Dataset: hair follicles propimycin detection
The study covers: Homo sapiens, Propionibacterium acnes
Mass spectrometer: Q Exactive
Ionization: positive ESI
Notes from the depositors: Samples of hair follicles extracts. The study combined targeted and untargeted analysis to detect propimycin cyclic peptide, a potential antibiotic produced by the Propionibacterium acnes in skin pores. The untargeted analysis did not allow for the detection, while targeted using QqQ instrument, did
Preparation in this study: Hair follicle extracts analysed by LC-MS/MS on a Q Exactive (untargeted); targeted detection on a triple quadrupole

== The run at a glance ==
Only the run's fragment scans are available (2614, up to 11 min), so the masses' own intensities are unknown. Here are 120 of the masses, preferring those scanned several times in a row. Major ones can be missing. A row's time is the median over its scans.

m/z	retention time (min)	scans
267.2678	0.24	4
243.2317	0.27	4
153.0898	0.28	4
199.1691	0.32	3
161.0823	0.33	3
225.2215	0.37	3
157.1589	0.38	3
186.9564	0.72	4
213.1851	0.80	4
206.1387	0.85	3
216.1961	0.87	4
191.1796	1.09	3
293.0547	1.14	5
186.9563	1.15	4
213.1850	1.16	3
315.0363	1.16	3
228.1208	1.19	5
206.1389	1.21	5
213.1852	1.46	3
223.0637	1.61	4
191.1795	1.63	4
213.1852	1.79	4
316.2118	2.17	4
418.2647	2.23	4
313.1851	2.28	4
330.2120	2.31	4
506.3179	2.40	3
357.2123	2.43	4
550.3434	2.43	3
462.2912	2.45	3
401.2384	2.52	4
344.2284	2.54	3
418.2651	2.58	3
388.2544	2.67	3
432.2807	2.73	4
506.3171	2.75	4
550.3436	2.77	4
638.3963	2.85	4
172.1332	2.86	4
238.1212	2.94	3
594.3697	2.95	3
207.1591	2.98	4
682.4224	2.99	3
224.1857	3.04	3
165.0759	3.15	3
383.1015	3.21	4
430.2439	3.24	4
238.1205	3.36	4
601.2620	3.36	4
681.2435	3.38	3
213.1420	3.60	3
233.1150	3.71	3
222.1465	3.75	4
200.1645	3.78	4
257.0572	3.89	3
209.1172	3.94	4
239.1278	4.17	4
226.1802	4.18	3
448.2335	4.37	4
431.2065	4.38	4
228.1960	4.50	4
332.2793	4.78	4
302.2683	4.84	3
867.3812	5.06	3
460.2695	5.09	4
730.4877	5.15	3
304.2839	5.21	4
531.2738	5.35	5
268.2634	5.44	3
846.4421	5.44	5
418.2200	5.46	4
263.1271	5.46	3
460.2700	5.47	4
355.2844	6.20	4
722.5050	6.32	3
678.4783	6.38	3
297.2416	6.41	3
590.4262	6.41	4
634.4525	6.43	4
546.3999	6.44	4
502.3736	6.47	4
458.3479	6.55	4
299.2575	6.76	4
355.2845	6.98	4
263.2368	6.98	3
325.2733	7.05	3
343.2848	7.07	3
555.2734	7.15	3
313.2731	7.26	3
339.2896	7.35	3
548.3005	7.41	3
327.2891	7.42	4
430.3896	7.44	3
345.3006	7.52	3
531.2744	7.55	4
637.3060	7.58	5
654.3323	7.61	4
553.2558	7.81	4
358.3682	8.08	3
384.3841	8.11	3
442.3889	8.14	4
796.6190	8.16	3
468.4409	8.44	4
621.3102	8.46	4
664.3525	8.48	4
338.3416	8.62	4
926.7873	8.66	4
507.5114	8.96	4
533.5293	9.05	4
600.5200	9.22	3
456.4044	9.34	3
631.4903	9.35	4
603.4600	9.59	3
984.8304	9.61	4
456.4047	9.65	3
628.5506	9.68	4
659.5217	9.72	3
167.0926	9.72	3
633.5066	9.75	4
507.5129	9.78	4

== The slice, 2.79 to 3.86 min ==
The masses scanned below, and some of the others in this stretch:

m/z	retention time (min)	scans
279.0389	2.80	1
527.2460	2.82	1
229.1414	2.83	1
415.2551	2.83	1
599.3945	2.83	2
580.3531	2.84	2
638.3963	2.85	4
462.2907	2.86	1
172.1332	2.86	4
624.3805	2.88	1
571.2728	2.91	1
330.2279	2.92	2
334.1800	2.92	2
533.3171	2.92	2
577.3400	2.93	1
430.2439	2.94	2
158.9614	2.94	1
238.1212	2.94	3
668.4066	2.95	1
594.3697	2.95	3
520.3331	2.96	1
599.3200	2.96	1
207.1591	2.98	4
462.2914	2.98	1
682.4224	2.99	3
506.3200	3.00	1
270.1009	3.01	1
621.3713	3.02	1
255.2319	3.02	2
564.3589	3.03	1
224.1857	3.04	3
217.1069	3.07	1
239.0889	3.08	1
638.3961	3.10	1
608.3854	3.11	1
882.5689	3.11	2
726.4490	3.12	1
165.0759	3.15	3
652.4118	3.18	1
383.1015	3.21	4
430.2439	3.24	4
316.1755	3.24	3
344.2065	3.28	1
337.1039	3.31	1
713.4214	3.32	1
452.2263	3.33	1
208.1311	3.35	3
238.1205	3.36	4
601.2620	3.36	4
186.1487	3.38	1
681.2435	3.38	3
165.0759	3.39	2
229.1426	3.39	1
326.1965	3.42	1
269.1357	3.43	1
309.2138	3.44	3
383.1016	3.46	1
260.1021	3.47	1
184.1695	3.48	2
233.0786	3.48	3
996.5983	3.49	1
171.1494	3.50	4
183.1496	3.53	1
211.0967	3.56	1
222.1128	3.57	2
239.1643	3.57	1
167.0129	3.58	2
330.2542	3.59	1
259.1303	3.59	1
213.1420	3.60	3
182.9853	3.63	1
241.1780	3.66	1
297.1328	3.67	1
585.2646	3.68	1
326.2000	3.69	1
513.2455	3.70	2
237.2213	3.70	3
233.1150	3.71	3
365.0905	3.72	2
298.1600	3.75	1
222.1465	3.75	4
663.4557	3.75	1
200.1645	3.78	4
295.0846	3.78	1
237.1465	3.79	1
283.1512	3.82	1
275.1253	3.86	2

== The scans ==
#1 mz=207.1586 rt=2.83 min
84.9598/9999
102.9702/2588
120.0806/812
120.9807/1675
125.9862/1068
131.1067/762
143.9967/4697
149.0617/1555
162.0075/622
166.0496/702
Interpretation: Best ion formula, uncertain: C10H23O4+. Some main peaks are unassigned, so the spectrum may be mixed.

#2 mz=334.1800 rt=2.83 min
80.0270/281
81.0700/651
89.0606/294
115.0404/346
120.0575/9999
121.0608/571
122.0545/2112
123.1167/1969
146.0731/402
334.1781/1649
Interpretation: Ion C16H29ClNO4+, likely [M+H]+ of C16H28ClNO4; structure open.
Structure candidates for C16H28ClNO4 [M+H]+, most likely first:
CC1(C)CC(OC(=O)CCCC(=O)O)CC(C)(C)N1CCCl (in silico): 14%
something else: 86%
Annotated peaks:
81.0700 C6H9+
120.0575 C5H11ClN+
146.0731 C7H13ClN+
334.1781 C16H29ClNO4+ precursor

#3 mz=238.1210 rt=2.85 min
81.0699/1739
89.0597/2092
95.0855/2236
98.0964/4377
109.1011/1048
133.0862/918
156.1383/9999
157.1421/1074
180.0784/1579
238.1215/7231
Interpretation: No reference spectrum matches. No formula scored well. Fragments with one fitting formula: 156.1383 C9H18NO+, 133.0862 C6H13O3+, 109.1011 C8H13+, 98.0964 C6H12N+, 95.0855 C7H11+, 89.0597 C4H9O2+, 81.0699 C6H9+. Often a marker: 89.0597 (polyethylene glycol unit); isomers are possible.

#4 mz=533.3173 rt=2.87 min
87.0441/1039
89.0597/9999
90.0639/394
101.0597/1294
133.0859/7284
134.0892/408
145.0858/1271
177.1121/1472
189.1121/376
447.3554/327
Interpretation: [M+H]+ of C23H48O13; a weak lead is OCCOCCOCCOCC(COCCOCCO)(COCCOCCO)COCCOCCO or something close to it.
Annotated peaks:
87.0441 C4H7O2+
89.0597 C4H9O2+
101.0597 C5H9O2+
133.0859 C6H13O3+
145.0858 C7H13O3+
177.1121 C8H17O4+

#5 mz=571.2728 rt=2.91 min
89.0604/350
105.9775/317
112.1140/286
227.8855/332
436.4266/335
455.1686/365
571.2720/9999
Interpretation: Elutes with scan 4, and the two masses fit one molecule, C23H48O13, as [M+H]+ there and [M+K]+ here. The ion is then C23H48KO13+.

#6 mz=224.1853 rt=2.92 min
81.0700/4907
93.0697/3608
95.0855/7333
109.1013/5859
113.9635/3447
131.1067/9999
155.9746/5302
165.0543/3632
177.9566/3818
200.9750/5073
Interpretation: Ion C10H26NO4+, likely [M+NH4]+ of C10H22O4; structure open.

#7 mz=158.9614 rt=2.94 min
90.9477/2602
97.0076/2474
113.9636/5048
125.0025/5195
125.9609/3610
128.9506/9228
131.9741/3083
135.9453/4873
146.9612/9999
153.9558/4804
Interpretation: Reads as salt cluster ion.

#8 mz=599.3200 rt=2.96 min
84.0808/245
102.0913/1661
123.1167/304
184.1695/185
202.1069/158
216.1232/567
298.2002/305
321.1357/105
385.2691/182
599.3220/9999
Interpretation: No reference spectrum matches. No formula scored well. Fragments with one fitting formula: 102.0913 C5H12NO+, 84.0808 C5H10N+.

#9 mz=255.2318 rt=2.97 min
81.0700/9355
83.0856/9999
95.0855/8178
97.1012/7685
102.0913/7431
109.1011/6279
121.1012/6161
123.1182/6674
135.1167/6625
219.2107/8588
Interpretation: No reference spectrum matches. No formula scored well. Losses from the precursor: 2 H2O to 219.2107. Fragments with one fitting formula: 109.1011 C8H13+, 97.1012 C7H13+, 95.0855 C7H11+, 83.0856 C6H11+, 81.0700 C6H9+.

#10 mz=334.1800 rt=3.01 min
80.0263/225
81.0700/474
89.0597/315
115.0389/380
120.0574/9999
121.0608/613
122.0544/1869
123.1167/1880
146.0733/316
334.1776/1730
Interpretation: Ion C16H29ClNO4+, likely [M+H]+ of C16H28ClNO4; structure open.
Structure candidates for C16H28ClNO4 [M+H]+, most likely first:
CC1(C)CC(OC(=O)CCCC(=O)O)CC(C)(C)N1CCCl (in silico): 14%
something else: 86%
Annotated peaks:
81.0700 C6H9+
120.0574 C5H11ClN+
334.1776 C16H29ClNO4+ precursor

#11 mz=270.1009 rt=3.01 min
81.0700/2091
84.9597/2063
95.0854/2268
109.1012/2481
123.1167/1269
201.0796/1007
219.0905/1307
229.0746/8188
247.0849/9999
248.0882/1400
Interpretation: Reads as metal adduct ion.

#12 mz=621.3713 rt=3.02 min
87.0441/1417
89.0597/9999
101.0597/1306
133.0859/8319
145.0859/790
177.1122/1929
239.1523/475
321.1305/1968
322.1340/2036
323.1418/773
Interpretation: Best ion formula, uncertain: C27H57O15+.
Annotated peaks:
87.0441 C4H7O2+
89.0597 C4H9O2+
101.0597 C5H9O2+
133.0859 C6H13O3+
145.0859 C7H13O3+
177.1122 C8H17O4+

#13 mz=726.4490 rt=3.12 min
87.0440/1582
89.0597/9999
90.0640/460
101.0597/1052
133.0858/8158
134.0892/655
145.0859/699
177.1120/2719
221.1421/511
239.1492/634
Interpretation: Ion C31H68NO17+, likely [M+NH4]+ of C31H64O17; structure open. Class: Glycerolipids.
Structure candidates for C31H64O17 [M+NH4]+, most likely first:
OCCOCCOCCOCCOCCOCCOCCOCC(O)COCCOCCOCCOCCOCCOCCOCCO (in silico): 7%
OCCOCCOCCOCCOCCOCCOCCOCCOCC(O)COCCOCCOCCOCCOCCOCCO (in silico): 3%
something else: 90%
Annotated peaks:
87.0440 C4H7O2+
89.0597 C4H9O2+
101.0597 C5H9O2+
133.0858 C6H13O3+
145.0859 C7H13O3+
177.1120 C8H17O4+
239.1492 C10H23O6+

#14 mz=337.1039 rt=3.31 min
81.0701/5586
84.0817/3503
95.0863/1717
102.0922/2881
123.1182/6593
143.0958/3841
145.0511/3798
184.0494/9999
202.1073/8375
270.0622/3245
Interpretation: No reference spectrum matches. No formula scored well. Fragments with one fitting formula: 102.0922 C5H12NO+, 95.0863 C7H11+, 81.0701 C6H9+.

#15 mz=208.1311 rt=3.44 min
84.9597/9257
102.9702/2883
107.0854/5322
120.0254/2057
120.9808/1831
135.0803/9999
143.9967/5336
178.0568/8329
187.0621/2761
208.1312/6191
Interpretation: Composition C10H19NNaO2+; not identified further. This ion alone may not settle the call. Some main peaks are unassigned, so the spectrum may be mixed.

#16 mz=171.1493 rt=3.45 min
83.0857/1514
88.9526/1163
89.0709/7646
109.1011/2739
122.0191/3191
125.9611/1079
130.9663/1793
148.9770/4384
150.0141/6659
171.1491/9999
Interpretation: Best ion formula, uncertain: C9H19N2O+. The call may need more than this one scan.

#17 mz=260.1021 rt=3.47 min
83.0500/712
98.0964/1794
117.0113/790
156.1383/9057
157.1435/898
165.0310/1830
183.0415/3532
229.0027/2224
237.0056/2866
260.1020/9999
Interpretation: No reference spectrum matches. No formula scored well. Fragments with one fitting formula: 98.0964 C6H12N+, 83.0500 C5H7O+.

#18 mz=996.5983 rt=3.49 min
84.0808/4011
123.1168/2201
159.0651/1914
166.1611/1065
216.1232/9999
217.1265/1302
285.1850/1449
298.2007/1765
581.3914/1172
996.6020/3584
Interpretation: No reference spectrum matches. No formula scored well. Fragments with one fitting formula: 84.0808 C5H10N+. Often a marker: 84.0808 (lysine or pipecolate immonium); isomers are possible.

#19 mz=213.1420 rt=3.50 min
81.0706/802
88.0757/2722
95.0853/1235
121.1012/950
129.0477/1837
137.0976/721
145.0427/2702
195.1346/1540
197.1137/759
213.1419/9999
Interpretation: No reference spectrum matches. No formula scored well. Fragments with one fitting formula: 95.0853 C7H11+, 81.0706 C6H9+.

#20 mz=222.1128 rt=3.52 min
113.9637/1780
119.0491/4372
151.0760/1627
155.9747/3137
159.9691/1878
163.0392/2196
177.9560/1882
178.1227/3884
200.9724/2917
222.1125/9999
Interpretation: Composition C12H16NO3+; not identified further.

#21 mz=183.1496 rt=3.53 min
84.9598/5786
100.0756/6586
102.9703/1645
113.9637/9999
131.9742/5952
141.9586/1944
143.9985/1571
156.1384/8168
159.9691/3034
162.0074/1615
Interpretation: Best ion formula, uncertain: C10H19N2O+. The call may need more than this one scan. Some main peaks are unassigned, so the spectrum may be mixed.

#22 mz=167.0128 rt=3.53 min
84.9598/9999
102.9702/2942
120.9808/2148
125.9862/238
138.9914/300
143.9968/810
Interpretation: Reads as inorganic or metal-containing ion.

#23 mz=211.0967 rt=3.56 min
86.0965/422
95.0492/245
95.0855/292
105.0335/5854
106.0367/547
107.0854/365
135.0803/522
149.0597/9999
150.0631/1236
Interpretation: [M+H]+ of C11H14O4, probably 2-(2-Hydroxyethoxy)ethyl benzoate, O=C(OCCOCCO)c1ccccc1.
Structure candidates for C11H14O4 [M+H]+, most likely first:
2-(2-Hydroxyethoxy)ethyl benzoate, O=C(OCCOCCO)c1ccccc1: 75%
something else: 25%
Annotated peaks:
105.0335 C7H5O+ benzoyl
135.0803 C9H11O+
149.0597 C9H9O2+ (*CCOC(=O)c1ccccc1)

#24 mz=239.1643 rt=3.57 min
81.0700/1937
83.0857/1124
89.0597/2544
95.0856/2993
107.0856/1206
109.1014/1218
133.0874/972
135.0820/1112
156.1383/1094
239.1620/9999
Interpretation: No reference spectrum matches. No formula scored well. Fragments with one fitting formula: 109.1014 C8H13+, 107.0856 C8H11+, 95.0856 C7H11+, 89.0597 C4H9O2+, 83.0857 C6H11+, 81.0700 C6H9+. Often a marker: 89.0597 (polyethylene glycol unit); isomers are possible.

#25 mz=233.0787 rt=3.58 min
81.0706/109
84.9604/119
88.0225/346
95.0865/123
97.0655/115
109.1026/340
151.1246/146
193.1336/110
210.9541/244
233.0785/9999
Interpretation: Comes out with scan 23, and the two masses fit one molecule, C11H14O4, as [M+H]+ there and [M+Na]+ here. So this ion is probably C11H14NaO4+.

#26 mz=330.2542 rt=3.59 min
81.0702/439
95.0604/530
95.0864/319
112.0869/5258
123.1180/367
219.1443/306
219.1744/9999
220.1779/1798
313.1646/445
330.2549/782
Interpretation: Best ion formula, uncertain: C20H32N3O+.
Annotated peaks:
81.0702 C6H9+
95.0604 C5H7N2+
112.0869 C5H10N3+
219.1744 C15H23O+
330.2549 C20H32N3O+ precursor

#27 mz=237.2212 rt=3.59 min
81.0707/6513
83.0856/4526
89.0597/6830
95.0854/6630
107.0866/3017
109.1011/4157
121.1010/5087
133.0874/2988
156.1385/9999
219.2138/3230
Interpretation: Composition C16H29O+; not identified further. This scan alone may not settle the call.

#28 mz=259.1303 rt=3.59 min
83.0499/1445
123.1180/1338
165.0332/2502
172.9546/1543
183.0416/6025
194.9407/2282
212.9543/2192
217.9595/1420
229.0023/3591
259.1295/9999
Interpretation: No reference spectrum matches. No formula scored well. Fragments with one fitting formula: 83.0499 C5H7O+.

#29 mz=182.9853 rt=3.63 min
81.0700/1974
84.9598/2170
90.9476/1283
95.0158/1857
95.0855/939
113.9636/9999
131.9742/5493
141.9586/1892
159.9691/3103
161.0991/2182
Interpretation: Reads as inorganic or metal-containing ion.

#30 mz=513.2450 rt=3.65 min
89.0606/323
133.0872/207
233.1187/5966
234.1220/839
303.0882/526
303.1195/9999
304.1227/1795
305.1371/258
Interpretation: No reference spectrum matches. Ranked ion formulas (unconfirmed): C24H37N2O10+, score 0.13.

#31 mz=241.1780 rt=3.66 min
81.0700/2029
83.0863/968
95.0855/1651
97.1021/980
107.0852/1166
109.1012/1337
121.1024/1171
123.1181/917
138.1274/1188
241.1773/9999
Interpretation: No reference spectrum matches. No formula scored well. Fragments with one fitting formula: 109.1012 C8H13+, 107.0852 C8H11+, 95.0855 C7H11+, 81.0700 C6H9+.

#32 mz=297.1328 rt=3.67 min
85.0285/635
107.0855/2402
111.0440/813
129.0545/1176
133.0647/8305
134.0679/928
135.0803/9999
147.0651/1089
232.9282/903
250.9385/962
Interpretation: Best ion formula, uncertain: C15H21O6+.
Annotated peaks:
85.0285 C4H5O2+
107.0855 C8H11+
111.0440 C6H7O2+
129.0545 C6H9O3+
133.0647 C9H9O+
135.0803 C9H11O+
147.0651 C6H11O4+

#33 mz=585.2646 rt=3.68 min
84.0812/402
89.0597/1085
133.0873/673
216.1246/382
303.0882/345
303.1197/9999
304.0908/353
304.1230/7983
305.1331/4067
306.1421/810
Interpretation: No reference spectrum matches. Ranked ion formulas (unconfirmed): C27H41N2O12+, score 0.15. Fragments with one fitting formula: 89.0597 C4H9O2+.

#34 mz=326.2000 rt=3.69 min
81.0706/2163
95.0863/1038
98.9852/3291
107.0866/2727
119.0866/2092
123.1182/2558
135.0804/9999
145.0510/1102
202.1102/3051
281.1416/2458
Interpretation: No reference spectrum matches. No formula scored well. Losses from the precursor: C2H7N to 281.1416. Fragments with one fitting formula: 135.0804 C9H11O+, 95.0863 C7H11+, 81.0706 C6H9+.

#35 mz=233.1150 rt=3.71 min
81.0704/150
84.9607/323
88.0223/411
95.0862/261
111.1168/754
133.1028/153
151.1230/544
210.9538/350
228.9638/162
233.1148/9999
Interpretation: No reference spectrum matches. No formula scored well. Fragments with one fitting formula: 151.1230 C9H15N2+, 111.1168 C8H15+, 95.0862 C7H11+, 81.0704 C6H9+.

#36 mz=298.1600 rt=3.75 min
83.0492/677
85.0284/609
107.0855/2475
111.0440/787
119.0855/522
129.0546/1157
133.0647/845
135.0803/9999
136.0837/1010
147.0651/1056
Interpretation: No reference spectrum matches. No formula scored well. Fragments with one fitting formula: 119.0855 C9H11+, 111.0440 C6H7O2+, 107.0855 C8H11+, 85.0284 C4H5O2+, 83.0492 C5H7O+.

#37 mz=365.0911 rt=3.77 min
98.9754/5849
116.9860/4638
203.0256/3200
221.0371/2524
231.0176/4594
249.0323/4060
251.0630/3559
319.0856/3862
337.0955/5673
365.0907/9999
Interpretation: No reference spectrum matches. Ranked ion formulas (unconfirmed): C15H17N4O5S+, score 0.59. If right, neutral C15H16N4O5S, [M+H]+. If C15H17N4O5S+: fragment formulas: 337.0955 C14H17N4O4S+, 319.0856 C14H15N4O3S+, 249.0323 C11H9N2O3S+, 231.0176 C6H7N4O4S+, 221.0371 C10H9N2O2S+, 98.9754 H3O4S+. Losses from the precursor: CO to 337.0955, CH2O2 to 319.0856.

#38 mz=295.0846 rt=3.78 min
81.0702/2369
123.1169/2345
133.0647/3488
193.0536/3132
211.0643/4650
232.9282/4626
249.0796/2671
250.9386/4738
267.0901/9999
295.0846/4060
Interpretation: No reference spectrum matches. No formula scored well. Losses from the precursor: CO to 267.0901, CH2O2 to 249.0796. Fragments with one fitting formula: 81.0702 C6H9+.

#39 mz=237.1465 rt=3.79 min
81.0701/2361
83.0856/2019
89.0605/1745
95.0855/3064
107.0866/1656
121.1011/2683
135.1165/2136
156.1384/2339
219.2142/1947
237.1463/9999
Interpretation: Best ion formula, uncertain: C12H22NaO3+. The call may need more than this one scan.

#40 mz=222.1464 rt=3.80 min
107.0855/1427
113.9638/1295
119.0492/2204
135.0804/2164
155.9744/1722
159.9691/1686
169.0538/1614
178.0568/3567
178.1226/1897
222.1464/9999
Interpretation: Composition C11H21NNaO2+; not identified further. This ion alone may not settle the call.

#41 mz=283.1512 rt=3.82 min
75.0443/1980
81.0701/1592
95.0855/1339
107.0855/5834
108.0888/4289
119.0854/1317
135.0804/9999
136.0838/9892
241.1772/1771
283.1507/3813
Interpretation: Best ion formula, uncertain: C13H24NaO5+. The call may need more than this one scan.
Annotated peaks:
75.0443 C3H7O2+
81.0701 C6H9+
95.0855 C7H11+
107.0855 C8H11+
119.0854 C9H11+
135.0804 C9H11O+
283.1507 C13H24NaO5+ precursor

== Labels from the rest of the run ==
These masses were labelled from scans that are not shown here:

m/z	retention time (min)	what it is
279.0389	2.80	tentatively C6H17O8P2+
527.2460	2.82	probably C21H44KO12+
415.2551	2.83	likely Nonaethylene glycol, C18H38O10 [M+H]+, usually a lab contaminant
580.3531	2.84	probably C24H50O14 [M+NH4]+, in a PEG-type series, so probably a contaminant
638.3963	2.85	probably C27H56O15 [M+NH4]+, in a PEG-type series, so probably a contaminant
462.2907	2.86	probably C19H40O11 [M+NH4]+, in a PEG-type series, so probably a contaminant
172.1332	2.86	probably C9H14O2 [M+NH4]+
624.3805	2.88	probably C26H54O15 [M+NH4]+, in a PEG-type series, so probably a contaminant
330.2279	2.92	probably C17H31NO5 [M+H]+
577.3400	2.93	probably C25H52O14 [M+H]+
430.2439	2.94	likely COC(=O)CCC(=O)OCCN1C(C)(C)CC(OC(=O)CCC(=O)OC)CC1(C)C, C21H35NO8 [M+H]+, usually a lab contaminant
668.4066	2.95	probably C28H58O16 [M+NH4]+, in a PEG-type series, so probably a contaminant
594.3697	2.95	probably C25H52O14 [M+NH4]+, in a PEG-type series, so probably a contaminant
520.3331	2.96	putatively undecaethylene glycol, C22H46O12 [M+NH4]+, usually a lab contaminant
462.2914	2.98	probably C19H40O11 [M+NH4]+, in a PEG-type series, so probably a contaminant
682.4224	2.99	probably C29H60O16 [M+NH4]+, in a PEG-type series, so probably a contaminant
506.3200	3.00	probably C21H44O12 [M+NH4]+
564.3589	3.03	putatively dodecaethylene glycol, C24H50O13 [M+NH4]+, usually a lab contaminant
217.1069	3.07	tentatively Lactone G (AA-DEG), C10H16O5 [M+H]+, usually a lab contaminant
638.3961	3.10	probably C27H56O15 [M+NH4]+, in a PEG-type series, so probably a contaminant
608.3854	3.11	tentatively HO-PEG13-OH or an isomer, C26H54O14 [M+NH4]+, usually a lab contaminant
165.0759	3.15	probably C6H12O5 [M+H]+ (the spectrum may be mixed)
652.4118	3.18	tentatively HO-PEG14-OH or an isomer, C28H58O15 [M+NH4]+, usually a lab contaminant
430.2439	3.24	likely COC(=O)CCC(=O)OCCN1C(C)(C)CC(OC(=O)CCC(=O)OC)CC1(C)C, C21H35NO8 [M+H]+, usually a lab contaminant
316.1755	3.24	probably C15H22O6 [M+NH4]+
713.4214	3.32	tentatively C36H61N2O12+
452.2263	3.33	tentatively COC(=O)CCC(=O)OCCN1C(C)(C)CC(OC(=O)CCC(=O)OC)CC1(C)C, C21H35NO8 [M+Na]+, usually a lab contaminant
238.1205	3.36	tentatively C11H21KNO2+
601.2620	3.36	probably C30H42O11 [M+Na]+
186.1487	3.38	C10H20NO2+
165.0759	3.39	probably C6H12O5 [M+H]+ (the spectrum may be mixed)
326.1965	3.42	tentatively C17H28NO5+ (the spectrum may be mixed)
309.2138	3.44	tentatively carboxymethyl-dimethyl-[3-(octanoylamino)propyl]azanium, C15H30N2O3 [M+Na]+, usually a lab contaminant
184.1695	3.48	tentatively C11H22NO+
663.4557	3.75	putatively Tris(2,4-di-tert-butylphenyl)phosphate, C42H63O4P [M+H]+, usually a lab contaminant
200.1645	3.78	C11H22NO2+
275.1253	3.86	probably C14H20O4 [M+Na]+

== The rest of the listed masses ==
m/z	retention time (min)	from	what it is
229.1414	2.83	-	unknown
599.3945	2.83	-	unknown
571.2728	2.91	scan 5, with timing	probably [M+K]+ of the molecule that gives 533.3171 (tentatively OCCOCCOCCOCC(COCCOCCO)(COCCOCCO)COCCOCCO or an isomer), usually a lab contaminant
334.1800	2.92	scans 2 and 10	probably C16H28ClNO4 [M+H]+
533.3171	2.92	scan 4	tentatively OCCOCCOCCOCC(COCCOCCO)(COCCOCCO)COCCOCCO or an isomer, C23H48O13 [M+H]+, usually a lab contaminant
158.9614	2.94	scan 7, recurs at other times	probably a salt cluster ion (perhaps background, or a peak's tail)
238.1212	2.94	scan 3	unknown
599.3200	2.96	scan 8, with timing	probably [M+Na]+ of the molecule that gives 577.3400 (C25H52O14)
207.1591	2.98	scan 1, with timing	probably [M+H]+ of the molecule that gives 224.1857 (C10H22O4)
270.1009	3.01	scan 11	probably a metal adduct ion
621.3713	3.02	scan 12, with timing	probably [M+H]+ of the molecule that gives 638.3961 (C27H56O15), in a PEG-type series, so probably a contaminant
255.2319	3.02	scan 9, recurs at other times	unknown (perhaps background, or a peak's tail)
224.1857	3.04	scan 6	probably C10H22O4 [M+NH4]+
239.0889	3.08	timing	probably [M+Na]+ of the molecule that gives 217.1069 (tentatively Lactone G (AA-DEG)), usually a lab contaminant
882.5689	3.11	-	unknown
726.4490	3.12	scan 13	probably C31H64O17 [M+NH4]+, in a PEG-type series, so probably a contaminant
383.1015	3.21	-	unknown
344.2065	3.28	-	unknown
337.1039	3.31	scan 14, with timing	probably [M+K]+ of the molecule that gives 316.1755 (C15H22O6)
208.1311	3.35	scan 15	probably C10H19NNaO2+ (the spectrum may be mixed)
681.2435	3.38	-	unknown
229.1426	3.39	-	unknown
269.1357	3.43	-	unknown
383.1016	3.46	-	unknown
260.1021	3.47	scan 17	unknown
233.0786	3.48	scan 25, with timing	probably [M+Na]+ of the molecule that gives 211.0967 (likely 2-(2-Hydroxyethoxy)ethyl benzoate), usually a lab contaminant
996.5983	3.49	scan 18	unknown
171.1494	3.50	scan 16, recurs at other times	tentatively C9H19N2O+ (perhaps background, or a peak's tail)
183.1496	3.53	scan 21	tentatively C10H19N2O+ (the spectrum may be mixed)
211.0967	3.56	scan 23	likely 2-(2-Hydroxyethoxy)ethyl benzoate, C11H14O4 [M+H]+, usually a lab contaminant
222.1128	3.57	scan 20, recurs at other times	probably C12H16NO3+ (perhaps background, or a peak's tail)
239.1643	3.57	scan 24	unknown
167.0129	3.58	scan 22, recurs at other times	probably an inorganic or metal-containing ion (perhaps background, or a peak's tail)
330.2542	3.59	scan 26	tentatively C20H32N3O+
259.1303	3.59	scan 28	unknown
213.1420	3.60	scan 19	unknown
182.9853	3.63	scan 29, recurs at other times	probably an inorganic or metal-containing ion (perhaps background, or a peak's tail)
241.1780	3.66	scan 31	unknown
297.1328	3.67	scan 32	tentatively C15H21O6+
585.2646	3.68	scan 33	unknown
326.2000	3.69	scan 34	unknown
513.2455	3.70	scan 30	unknown
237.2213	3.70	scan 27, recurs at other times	probably C16H29O+ (perhaps background, or a peak's tail)
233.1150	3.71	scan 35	unknown
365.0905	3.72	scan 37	unknown
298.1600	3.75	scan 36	unknown
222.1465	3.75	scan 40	probably C11H21NNaO2+
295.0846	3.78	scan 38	unknown
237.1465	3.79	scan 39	tentatively C12H22NaO3+
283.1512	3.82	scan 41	tentatively C13H24NaO5+

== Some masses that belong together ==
- At 2.92 min, 2 masses probably come from one molecule, tentatively OCCOCCOCCOCC(COCCOCCO)(COCCOCCO)COCCOCCO or an isomer (C23H48O13), usually a lab contaminant: 533.3171 [M+H]+ and 571.2728 [M+K]+.
- At 2.93 min, 2 masses probably come from one molecule, C25H52O14: 577.3400 [M+H]+ and 599.3200 [M+Na]+.
- At 3.04 min, 2 masses probably come from one molecule, C10H22O4: 224.1857 [M+NH4]+ and 207.1591 [M+H]+.
- At 3.07 min, 2 masses probably come from one molecule, tentatively Lactone G (AA-DEG) (C10H16O5), usually a lab contaminant: 217.1069 [M+H]+ and 239.0889 [M+Na]+.
- At 3.10 min, 2 masses probably come from one molecule, C27H56O15, in a PEG-type series, so probably a contaminant: 638.3961 [M+NH4]+ and 621.3713 [M+H]+.
- At 3.24 min, 2 masses probably come from one molecule, C15H22O6: 316.1755 [M+NH4]+ and 337.1039 [M+K]+.
- At 3.56 min, 2 masses probably come from one molecule, likely 2-(2-Hydroxyethoxy)ethyl benzoate (C11H14O4), usually a lab contaminant: 211.0967 [M+H]+ and 233.0786 [M+Na]+.